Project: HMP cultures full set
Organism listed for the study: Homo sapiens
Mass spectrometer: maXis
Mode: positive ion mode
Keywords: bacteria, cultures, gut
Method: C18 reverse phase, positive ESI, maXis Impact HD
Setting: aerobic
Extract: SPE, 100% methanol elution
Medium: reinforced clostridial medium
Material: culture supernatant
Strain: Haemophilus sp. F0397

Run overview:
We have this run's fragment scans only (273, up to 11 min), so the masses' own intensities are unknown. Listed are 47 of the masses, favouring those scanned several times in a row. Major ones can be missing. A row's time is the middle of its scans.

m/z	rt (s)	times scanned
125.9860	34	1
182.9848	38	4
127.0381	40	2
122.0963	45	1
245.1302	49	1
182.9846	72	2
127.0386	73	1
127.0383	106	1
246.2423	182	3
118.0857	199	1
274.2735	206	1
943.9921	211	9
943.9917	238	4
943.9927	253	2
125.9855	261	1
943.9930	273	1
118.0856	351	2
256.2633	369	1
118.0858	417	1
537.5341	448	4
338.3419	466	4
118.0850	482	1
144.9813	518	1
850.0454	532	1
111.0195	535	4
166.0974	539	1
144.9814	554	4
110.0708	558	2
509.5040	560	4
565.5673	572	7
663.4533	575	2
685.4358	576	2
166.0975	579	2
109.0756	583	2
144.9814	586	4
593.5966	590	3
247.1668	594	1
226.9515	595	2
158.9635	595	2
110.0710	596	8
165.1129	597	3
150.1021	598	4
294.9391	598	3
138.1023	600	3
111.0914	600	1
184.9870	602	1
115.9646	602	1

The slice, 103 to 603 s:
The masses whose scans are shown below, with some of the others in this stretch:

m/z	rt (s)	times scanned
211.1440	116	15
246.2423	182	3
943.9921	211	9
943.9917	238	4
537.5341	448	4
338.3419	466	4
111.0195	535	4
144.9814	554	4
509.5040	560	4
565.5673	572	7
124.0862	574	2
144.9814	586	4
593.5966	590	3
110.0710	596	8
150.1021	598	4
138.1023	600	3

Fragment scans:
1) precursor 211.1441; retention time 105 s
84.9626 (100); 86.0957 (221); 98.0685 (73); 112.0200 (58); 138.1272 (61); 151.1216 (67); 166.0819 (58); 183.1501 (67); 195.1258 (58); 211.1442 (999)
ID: Likely formula C11H18N2O2 ([M+H]+, ion C11H19N2O2+). Estimated probability 0.95.
Structure candidates for C11H18N2O2 [M+H]+, most likely first: Cyclo(proline-leucine), CC(C)CC1NC(=O)C2CCCN2C1=O, p=26%; none of these, p=74%
Peaks: 86.0957 = C5H12N+; 138.1272 = C9H16N+ (loss of C2H3NO2); 151.1216 = C9H15N2+ (loss of C2H4O2); 183.1501 = C10H19N2O+ (loss of CO); 195.1258 = C11H17NO2+•; 211.1442 = precursor

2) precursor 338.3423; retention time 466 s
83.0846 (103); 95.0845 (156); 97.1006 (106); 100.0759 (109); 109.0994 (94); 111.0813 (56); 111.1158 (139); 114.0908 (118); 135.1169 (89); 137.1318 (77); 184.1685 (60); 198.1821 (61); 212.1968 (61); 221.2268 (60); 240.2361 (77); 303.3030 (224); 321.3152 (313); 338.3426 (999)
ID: Likely formula C22H43NO ([M+H]+, ion C22H44NO+). Estimated probability 0.97.
Peaks: 83.0846 = C6H11+; 95.0845 = C7H11+; 97.1006 = C7H13+; 100.0759 = C5H10NO+; 111.0813 = C7H11O+; 111.1158 = C8H15+; 114.0908 = C6H12NO+; 135.1169 = C10H15+; 137.1318 = C10H17+; 184.1685 = C11H22NO+; 221.2268 = C16H29+; 303.3030 = C22H39+ (loss of H2O + NH3); 321.3152 = C22H41O+ (loss of NH3); 338.3426 = precursor

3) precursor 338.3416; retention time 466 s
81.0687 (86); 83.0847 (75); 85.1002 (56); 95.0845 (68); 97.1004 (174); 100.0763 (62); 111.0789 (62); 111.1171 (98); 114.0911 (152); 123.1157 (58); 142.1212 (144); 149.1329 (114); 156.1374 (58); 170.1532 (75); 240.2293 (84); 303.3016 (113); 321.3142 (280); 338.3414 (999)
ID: Likely formula C22H43NO ([M+H]+, ion C22H44NO+). Estimated probability 0.94.
Peaks: 81.0687 = C6H9+; 83.0847 = C6H11+; 85.1002 = C6H13+; 95.0845 = C7H11+; 97.1004 = C7H13+; 100.0763 = C5H10NO+; 111.0789 = C7H11O+; 111.1171 = C8H15+; 114.0911 = C6H12NO+; 123.1157 = C9H15+; 142.1212 = C8H16NO+; 149.1329 = C11H17+; 156.1374 = C9H18NO+; 170.1532 = C10H20NO+; 303.3016 = C22H39+ (loss of H2O + NH3); 321.3142 = C22H41O+ (loss of NH3); 338.3414 = precursor

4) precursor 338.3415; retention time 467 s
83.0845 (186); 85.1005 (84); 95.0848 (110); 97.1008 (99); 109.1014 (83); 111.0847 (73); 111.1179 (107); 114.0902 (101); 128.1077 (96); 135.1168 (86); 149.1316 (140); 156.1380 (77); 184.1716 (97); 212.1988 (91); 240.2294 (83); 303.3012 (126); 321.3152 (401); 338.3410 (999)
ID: Likely formula C22H43NO ([M+H]+, ion C22H44NO+). Estimated probability 0.96. Likely class: Fatty Acyls.
Peaks: 83.0845 = C6H11+; 85.1005 = C6H13+; 95.0848 = C7H11+; 97.1008 = C7H13+; 109.1014 = C8H13+; 114.0902 = C6H12NO+; 128.1077 = C7H14NO+; 135.1168 = C10H15+; 149.1316 = C11H17+; 156.1380 = C9H18NO+; 212.1988 = C13H26NO+; 321.3152 = C22H41O+ (loss of NH3); 338.3410 = precursor

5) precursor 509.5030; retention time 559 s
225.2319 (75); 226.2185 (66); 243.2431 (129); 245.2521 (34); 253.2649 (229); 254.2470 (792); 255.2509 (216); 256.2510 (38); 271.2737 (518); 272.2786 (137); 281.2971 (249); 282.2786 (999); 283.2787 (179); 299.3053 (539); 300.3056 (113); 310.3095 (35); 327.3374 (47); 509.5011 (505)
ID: Likely formula C32H64N2O2 ([M+H]+, ion C32H65N2O2+). Estimated probability 0.93.
Structure candidates for C32H64N2O2 [M+H]+, most likely first: N-[2-(tetradecanoylamino)ethyl]hexadecanamide, CCCCCCCCCCCCCCCC(=O)NCCNC(=O)CCCCCCCCCCCCC, p=50%; none of these, p=50%
Peaks: 225.2319 = C14H29N2+; 243.2431 = C14H31N2O+; 253.2649 = C16H33N2+; 254.2470 = C16H32NO+; 271.2737 = C16H35N2O+; 282.2786 = C18H36NO+; 299.3053 = C18H39N2O+; 327.3374 = C20H43N2O+; 509.5011 = precursor

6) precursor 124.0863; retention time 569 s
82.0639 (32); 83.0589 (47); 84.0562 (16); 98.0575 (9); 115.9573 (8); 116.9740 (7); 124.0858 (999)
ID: The ion is C6H10N3+. Estimated probability 0.92.
Peaks: 82.0639 = C5H8N+ (loss of CH2N2); 83.0589 = C4H7N2+ (loss of C2H3N); 84.0562 = C3H6N3+ (loss of C3H4); 124.0858 = precursor

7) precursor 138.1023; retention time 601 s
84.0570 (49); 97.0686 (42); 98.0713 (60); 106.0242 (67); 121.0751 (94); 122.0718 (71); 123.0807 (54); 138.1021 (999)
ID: Likely formula C7H11N3 ([M+H]+, ion C7H12N3+). Estimated probability 0.95.
Structure candidates for C7H11N3 [M+H]+, most likely first: 2,4,6-triaminotoluene, Cc1c(N)cc(N)cc1N, p=22%; 3-methyl-4-propan-2-ylidene-1H-pyrazol-5-imine, CC1=NNC(=N)C1=C(C)C, p=3%; 5,6-dimethylpyridine-3,4-diamine, Cc1ncc(N)c(N)c1C, p=3%; none of these, p=72%
Peaks: 98.0713 = C4H8N3+ (loss of C3H4); 121.0751 = C7H9N2+ (loss of NH3); 122.0718 = C6H8N3+ (loss of CH4); 138.1021 = precursor

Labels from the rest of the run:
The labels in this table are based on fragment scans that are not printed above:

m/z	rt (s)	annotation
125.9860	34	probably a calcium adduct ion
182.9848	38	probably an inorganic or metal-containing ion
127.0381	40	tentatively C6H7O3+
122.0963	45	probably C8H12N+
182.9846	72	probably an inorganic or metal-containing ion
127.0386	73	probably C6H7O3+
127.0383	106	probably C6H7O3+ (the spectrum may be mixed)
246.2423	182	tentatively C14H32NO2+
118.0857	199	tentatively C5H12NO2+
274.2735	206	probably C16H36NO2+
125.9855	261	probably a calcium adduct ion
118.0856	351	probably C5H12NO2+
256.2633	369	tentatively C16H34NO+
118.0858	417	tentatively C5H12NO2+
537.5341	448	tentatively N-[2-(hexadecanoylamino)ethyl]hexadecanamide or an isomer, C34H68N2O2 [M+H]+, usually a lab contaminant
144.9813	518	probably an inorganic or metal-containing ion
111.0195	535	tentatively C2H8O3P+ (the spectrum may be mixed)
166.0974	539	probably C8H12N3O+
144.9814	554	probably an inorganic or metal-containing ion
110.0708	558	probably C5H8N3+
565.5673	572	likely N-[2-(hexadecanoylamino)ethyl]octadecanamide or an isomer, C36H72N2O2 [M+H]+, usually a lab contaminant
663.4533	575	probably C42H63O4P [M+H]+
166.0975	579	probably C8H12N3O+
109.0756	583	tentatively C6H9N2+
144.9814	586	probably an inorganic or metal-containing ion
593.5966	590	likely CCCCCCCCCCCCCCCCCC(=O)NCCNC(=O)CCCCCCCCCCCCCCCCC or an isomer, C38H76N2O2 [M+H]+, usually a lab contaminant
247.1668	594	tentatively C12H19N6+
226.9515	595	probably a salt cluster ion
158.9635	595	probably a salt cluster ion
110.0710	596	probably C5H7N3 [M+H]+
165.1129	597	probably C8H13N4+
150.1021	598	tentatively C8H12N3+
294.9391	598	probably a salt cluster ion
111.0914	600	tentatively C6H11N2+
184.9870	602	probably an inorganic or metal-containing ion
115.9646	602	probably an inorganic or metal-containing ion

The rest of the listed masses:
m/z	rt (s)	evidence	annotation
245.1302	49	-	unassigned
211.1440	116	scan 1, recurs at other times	probably C11H18N2O2 [M+H]+ (perhaps background, or a peak's tail)
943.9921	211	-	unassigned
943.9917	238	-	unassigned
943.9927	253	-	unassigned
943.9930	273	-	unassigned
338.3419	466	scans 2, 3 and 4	probably C22H43NO [M+H]+
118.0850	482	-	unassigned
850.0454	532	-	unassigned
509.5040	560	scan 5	probably C32H64N2O2 [M+H]+
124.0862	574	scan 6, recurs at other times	C6H10N3+ (perhaps background, or a peak's tail)
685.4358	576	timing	probably [M+Na]+ of the molecule that gives 663.4533 (C42H63O4P)
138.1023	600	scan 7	probably C7H11N3 [M+H]+

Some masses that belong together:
- At 575 s, 2 masses probably come from one molecule, C42H63O4P: 663.4533 [M+H]+ and 685.4358 [M+Na]+.